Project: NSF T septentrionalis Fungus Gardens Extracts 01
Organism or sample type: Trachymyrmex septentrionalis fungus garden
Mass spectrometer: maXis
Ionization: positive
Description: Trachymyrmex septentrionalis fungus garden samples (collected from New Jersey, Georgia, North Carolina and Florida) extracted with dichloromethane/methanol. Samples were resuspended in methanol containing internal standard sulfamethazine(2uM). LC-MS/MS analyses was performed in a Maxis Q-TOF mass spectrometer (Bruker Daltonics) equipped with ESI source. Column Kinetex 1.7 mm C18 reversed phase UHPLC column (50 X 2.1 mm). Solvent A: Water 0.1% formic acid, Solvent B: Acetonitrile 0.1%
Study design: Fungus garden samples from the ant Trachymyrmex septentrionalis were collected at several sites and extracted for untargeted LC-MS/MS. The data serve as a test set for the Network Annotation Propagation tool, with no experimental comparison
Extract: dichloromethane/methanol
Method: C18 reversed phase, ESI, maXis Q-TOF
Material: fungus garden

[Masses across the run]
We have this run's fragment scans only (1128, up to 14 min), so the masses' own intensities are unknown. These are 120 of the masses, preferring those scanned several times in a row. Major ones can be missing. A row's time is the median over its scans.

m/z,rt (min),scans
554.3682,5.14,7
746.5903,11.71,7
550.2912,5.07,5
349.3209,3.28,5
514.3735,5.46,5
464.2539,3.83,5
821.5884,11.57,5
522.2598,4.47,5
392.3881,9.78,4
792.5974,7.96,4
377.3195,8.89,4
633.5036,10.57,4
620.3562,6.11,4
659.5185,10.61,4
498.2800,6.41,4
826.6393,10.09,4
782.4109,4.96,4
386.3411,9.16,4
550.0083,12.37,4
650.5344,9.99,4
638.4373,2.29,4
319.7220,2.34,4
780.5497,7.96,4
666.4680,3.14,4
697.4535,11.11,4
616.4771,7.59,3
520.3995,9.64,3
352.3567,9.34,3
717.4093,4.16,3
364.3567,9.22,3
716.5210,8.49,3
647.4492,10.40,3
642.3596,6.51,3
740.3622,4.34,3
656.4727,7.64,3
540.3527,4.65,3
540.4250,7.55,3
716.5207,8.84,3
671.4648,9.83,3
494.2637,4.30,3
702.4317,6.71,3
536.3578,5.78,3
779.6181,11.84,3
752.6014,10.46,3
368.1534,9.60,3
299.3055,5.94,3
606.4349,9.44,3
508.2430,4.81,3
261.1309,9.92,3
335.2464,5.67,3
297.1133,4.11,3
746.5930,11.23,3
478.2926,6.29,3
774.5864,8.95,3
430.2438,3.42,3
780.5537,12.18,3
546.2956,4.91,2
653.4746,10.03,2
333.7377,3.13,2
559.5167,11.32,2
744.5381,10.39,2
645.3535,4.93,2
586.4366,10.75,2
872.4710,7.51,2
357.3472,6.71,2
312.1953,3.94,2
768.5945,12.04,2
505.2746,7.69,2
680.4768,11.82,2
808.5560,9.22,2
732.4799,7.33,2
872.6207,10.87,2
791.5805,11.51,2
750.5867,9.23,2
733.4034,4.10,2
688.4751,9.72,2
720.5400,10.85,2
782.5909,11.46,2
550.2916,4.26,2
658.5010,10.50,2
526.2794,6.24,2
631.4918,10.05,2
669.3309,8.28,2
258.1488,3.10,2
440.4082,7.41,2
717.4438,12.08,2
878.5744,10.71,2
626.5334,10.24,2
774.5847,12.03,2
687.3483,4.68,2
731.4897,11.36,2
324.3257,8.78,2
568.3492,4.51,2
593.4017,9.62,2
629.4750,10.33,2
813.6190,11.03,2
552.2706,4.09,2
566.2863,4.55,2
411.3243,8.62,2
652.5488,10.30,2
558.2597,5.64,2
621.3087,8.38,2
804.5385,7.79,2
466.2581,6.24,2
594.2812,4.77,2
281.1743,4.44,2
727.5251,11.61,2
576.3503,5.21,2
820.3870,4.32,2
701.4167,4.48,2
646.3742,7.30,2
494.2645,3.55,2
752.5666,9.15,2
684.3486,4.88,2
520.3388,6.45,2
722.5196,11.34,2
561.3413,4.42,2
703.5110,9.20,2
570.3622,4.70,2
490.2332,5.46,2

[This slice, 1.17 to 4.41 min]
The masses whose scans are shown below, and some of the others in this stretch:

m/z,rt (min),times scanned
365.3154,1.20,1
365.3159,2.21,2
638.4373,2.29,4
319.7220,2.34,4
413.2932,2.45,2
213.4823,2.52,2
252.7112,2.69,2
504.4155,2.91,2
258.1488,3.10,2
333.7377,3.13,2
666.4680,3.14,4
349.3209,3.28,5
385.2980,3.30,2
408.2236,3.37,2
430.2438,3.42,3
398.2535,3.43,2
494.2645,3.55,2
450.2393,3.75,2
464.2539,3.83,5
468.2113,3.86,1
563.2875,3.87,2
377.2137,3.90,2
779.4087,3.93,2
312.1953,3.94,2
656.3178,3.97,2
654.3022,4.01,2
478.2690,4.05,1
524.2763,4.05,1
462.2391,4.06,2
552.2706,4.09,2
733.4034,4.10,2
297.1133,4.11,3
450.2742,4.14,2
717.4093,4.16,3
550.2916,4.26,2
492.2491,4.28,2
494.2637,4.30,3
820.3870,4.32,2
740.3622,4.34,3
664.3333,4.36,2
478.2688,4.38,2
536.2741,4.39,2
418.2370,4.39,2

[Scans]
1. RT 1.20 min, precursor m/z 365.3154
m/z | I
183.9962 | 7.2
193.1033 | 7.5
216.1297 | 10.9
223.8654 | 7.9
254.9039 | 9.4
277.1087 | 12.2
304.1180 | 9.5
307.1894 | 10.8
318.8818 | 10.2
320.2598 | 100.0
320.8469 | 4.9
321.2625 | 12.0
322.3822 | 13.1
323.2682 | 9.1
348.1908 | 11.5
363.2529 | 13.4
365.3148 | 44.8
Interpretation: Best ion formula, uncertain: C22H41N2O2+.

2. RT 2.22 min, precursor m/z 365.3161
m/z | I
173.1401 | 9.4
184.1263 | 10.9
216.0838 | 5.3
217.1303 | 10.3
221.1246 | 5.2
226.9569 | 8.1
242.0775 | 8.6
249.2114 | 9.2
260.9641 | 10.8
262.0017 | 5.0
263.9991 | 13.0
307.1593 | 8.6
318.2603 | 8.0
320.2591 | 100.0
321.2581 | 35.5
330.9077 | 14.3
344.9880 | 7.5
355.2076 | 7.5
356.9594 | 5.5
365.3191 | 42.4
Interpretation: Best ion formula, uncertain: C22H41N2O2+. This scan alone may not settle the call.
Peak assignments: 320.2591 = C20H34NO2+ (C2H7N lost) | 365.3191 = C22H41N2O2+ (precursor)

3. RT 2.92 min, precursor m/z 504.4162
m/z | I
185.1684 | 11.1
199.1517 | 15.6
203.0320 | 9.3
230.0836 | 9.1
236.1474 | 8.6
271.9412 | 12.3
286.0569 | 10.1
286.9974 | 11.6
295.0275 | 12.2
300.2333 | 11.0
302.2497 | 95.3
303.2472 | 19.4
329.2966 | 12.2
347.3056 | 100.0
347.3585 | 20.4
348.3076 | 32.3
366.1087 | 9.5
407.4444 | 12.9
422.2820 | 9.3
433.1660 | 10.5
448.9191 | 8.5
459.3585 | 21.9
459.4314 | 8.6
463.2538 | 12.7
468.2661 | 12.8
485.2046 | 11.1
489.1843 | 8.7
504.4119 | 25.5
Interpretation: Best ion formula, uncertain: C30H54N3O3+.

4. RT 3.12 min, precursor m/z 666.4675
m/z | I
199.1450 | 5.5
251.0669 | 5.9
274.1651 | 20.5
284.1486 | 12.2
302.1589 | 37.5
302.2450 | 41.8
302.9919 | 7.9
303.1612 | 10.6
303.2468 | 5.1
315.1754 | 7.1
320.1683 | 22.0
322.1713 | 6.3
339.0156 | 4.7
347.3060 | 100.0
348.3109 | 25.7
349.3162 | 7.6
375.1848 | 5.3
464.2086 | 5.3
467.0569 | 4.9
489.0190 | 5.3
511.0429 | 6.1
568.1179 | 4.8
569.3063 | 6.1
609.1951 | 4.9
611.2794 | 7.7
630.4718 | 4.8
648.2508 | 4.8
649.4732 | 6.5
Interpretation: Ranked ion formulas (unconfirmed): C34H69NO9P+, score 0.16.

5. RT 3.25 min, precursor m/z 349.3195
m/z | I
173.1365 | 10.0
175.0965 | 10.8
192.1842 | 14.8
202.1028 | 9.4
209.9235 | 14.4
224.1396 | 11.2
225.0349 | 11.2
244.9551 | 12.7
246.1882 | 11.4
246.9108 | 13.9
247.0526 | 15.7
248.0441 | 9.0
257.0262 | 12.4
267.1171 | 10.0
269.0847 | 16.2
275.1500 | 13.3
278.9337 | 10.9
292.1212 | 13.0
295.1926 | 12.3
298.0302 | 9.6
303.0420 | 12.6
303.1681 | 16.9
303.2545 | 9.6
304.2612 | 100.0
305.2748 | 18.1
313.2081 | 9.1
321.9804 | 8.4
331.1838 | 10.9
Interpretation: Best ion formula, uncertain: C22H41N2O+. This scan alone may not settle the call. Some main peaks are unassigned, so the spectrum may be mixed.

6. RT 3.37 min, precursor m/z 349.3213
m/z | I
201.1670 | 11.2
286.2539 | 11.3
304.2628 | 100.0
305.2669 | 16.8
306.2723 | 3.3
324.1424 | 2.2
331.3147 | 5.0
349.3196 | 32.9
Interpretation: Composition C22H41N2O+; not identified further.
Peak assignments: 286.2539 = C20H32N+ | 304.2628 = C20H34NO+ (C2H7N lost) | 349.3196 = C22H41N2O+ (precursor)
Ranked candidates for C22H40N2O [M+H]+: 15% CC1CCC2C13CCC1(C)OC2(C)C(NCCCCCN(C)C)C1C3 | 4% CN(CCN)C1CCC2C3CCC4CC(O)CCC4(C)C3CCC21C | 81% not listed

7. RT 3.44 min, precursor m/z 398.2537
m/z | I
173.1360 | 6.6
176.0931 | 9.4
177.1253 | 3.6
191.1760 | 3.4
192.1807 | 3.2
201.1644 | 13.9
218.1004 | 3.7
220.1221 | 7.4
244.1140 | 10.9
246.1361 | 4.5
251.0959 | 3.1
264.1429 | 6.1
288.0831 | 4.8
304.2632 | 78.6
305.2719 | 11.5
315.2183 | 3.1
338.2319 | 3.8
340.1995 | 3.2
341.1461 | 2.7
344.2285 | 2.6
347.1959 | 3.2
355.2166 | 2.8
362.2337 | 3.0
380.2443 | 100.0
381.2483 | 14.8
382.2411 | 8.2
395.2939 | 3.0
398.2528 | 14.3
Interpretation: Neutral losses: H2O to 380.2443. Ranked ion formulas (unconfirmed): C21H36NO6+, score 0.93. If right, neutral C21H35NO6, [M+H]+. If C21H36NO6+: assigned product ions: 380.2443 C21H34NO5+, 264.1429 C11H22NO6+, 201.1644 C15H21+.

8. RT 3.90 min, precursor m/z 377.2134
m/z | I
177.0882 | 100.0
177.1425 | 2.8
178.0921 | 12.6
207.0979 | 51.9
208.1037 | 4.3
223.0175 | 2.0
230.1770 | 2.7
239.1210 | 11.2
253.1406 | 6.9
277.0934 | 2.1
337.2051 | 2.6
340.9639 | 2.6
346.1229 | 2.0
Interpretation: COCN(CO)c1nc(N(COC)COC)nc(N(COC)COC)n1 or a close isomer (C14H28N6O6, [M+H]+). Class: Organonitrogen compounds.
Peak assignments: 177.0882 = C7H9N6+
Ranked candidates for C14H28N6O6 [M+H]+: 50% COCN(CO)c1nc(N(COC)COC)nc(N(COC)COC)n1 | 50% not listed

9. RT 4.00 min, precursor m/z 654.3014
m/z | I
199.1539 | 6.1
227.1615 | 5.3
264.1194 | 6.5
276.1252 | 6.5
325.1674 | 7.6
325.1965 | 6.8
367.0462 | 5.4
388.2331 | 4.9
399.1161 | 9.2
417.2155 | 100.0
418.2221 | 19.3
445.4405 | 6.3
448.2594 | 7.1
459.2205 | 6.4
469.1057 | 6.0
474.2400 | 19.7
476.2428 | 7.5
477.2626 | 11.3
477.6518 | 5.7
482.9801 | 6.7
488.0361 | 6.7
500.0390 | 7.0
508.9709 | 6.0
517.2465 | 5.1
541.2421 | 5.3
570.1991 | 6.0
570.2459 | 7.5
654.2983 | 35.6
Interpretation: Neutral losses: C6H12O6 to 474.2400. Ranked ion formulas (unconfirmed): C34H44N3O10+, score 0.09.

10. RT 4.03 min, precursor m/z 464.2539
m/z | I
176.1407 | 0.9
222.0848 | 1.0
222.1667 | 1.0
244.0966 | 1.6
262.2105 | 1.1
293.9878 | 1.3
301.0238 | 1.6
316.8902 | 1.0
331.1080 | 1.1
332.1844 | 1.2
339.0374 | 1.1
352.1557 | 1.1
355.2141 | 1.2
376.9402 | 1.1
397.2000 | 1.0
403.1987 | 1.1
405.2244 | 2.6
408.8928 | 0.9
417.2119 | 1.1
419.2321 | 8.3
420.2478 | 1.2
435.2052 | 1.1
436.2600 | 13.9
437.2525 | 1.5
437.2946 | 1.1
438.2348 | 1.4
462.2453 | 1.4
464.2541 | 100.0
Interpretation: Ion C27H34N3O4+, likely [M+H]+ of C27H33N3O4; structure open.
Peak assignments: 244.0966 = C14H14NO3+ | 332.1844 = C19H26NO4+ | 352.1557 = C21H22NO4+ | 419.2321 = C26H31N2O3+ (CH3NO lost) | 436.2600 = C26H34N3O3+ (CO lost) | 464.2541 = C27H34N3O4+ (precursor)
Ranked candidates for C27H33N3O4 [M+H]+: 29% Paraherquamide b, CN1C(=O)C23CCCN2CC12CC1(C(=O)Nc4c1ccc1c4OC=CC(C)(C)O1)C(C)(C)C2C3 | 16% Marcfortine B, CC1(C)C=COc2c(ccc3c2NC(=O)C32CC34CN5CCCCC5(CC3C2(C)C)C(=O)N4)O1 | 6% C=C1COc2ccc3c(c2OC1)NC(=O)C31CC23CN4CCCCC4(CC2C1(C)C)C(=O)N3C | 49% not listed

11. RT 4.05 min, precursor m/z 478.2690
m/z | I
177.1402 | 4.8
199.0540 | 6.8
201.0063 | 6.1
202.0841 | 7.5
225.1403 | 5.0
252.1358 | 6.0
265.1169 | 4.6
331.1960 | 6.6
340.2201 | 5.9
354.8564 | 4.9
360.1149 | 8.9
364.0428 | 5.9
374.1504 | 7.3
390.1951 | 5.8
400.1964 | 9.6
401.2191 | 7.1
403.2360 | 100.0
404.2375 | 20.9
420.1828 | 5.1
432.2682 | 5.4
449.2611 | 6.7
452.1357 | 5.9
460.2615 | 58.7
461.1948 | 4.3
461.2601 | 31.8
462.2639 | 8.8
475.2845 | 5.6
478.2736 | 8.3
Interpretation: Ion C28H36N3O4+, likely [M+H]+ of C28H35N3O4; structure open.

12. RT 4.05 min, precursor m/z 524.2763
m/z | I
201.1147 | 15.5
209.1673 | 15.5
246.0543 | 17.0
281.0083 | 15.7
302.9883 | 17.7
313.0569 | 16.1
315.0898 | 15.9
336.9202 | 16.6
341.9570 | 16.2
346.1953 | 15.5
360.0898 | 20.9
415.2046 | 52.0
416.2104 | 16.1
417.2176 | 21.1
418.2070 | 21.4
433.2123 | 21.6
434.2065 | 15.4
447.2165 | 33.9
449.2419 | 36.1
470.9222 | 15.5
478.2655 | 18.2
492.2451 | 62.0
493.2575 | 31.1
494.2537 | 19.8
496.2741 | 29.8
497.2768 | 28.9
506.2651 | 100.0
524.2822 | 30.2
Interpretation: Neutral losses: H2O to 506.2651, C3H9NO2 to 433.2123.

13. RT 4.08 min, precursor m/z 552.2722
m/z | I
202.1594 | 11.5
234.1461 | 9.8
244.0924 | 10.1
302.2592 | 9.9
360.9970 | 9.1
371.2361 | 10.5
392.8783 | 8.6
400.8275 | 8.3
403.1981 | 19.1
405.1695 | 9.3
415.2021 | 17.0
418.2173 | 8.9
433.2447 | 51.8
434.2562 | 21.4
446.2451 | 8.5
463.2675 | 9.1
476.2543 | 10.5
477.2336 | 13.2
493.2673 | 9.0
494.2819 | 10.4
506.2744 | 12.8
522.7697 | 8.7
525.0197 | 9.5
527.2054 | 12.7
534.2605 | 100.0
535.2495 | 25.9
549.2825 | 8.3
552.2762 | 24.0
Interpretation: Neutral losses: H2O to 534.2605. Ranked ion formulas (unconfirmed): C28H43NO8P+, score 0.48; C23H48NNaO8PS+, score 0.21; C27H42N3O7S+, score 0.13.

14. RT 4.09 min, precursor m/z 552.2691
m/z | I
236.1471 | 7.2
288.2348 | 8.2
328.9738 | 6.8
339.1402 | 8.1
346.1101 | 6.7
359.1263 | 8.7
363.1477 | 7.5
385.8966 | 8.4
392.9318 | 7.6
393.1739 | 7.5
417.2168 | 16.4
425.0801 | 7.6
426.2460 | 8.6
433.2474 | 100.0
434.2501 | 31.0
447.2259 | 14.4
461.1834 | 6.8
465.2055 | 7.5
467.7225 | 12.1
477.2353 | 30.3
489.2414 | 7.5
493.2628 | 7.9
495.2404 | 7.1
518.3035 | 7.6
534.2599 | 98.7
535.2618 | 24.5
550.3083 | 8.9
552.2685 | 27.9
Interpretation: Neutral losses: H2O to 534.2599, C2H5NO2 to 477.2353.

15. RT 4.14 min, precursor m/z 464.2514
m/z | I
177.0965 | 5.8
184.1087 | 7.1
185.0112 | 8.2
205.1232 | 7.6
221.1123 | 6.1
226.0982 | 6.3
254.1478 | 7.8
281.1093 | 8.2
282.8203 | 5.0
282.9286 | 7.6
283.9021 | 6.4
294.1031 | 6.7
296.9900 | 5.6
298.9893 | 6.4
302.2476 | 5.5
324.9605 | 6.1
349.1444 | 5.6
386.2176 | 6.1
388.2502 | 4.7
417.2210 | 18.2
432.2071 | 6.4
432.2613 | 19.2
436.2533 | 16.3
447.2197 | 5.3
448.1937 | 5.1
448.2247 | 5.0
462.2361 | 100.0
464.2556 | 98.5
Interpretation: Best ion formula, uncertain: C27H34N3O4+. This scan alone may not settle the call.

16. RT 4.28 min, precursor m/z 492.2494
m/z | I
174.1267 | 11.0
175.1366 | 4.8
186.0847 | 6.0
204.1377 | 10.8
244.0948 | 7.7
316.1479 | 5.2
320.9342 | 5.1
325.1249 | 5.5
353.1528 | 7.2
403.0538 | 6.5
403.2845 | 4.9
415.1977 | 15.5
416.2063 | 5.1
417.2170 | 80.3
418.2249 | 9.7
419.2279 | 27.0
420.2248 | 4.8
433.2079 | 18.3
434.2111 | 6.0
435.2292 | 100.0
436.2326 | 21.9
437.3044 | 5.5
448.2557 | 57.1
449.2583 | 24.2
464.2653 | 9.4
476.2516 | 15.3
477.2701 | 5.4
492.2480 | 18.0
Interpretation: Neutral losses: C2H5NO2 to 417.2170.

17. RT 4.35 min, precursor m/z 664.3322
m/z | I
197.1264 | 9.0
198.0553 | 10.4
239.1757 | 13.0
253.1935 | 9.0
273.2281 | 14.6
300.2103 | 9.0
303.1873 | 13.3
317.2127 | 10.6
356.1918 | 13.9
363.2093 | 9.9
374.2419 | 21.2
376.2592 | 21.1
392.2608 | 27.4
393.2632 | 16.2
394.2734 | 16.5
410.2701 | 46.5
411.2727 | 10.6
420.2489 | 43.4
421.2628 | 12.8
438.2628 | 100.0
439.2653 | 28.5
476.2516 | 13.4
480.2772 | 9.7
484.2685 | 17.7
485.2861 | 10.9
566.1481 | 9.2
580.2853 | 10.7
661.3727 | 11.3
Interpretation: Best ion formula, uncertain: C34H50NO12+. This scan alone may not settle the call.
Peak assignments: 198.0553 = C12H8NO2+ | 317.2127 = C23H27N+• | 356.1918 = C14H30NO9+ | 363.2093 = C28H27+ | 376.2592 = C23H36O4+• | 393.2632 = C23H37O5+ | 394.2734 = C26H36NO2+ | 410.2701 = C26H36NO3+ | 420.2489 = C24H36O6+• | 421.2628 = C27H35NO3+• | 438.2628 = C27H36NO4+ | 484.2685 = C28H38NO6+ | 580.2853 = C30H44O11+•

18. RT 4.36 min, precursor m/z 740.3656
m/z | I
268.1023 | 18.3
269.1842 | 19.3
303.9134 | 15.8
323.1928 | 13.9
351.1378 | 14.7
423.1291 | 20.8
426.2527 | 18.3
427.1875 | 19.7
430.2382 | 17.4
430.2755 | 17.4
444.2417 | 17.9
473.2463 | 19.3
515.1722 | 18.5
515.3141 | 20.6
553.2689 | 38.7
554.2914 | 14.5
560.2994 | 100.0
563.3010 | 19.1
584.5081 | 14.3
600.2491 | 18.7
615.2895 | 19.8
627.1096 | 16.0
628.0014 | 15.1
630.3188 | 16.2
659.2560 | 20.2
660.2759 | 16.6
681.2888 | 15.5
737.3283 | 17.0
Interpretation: Not annotated.

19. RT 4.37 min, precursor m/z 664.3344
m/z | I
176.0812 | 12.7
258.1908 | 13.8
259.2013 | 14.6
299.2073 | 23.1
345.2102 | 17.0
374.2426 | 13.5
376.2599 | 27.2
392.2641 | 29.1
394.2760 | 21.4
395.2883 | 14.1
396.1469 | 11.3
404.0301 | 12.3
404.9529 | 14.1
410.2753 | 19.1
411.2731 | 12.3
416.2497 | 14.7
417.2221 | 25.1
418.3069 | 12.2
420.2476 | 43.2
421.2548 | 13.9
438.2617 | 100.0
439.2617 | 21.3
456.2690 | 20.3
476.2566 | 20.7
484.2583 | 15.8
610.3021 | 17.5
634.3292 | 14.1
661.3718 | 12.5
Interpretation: Best ion formula, uncertain: C34H50NO12+. This scan alone may not settle the call.

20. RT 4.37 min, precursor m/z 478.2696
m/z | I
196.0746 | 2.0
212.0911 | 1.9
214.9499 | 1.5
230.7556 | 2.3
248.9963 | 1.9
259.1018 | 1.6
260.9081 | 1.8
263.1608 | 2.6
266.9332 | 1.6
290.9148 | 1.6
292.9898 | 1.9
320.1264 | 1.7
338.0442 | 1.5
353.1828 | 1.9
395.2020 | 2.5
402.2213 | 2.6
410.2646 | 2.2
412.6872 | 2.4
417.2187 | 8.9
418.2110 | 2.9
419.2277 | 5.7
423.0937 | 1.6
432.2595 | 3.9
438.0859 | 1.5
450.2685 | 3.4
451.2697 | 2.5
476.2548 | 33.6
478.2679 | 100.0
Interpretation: Best ion formula, uncertain: C28H36N3O4+.

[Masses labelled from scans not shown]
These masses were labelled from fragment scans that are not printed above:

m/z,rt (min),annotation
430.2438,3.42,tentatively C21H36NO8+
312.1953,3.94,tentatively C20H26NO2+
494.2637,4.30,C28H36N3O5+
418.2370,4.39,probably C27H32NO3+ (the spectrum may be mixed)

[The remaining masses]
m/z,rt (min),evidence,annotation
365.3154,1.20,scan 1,tentatively C22H41N2O2+
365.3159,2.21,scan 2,tentatively C22H41N2O2+
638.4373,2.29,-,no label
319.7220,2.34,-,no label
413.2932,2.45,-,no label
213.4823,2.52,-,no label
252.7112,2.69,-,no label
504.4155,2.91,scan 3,tentatively C30H54N3O3+
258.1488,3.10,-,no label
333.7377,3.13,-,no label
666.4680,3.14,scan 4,no label
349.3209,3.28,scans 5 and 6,tentatively C22H41N2O+ (the spectrum may be mixed)
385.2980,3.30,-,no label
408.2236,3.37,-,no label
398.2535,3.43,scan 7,no label
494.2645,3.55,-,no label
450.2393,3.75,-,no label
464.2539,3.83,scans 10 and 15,probably C27H33N3O4 [M+H]+
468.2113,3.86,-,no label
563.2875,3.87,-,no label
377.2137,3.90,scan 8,"COCN(CO)c1nc(N(COC)COC)nc(N(COC)COC)n1 or an isomer, C14H28N6O6 [M+H]+, usually a lab contaminant"
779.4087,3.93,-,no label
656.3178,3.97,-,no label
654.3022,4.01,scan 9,no label
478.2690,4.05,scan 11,probably C28H35N3O4 [M+H]+
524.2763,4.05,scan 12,no label
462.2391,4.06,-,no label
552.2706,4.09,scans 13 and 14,no label
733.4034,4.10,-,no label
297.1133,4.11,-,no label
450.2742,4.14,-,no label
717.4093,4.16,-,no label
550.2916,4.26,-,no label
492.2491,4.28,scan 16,no label
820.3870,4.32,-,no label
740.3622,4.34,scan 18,no label
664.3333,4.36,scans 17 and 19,tentatively C34H50NO12+
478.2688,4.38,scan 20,tentatively C28H36N3O4+
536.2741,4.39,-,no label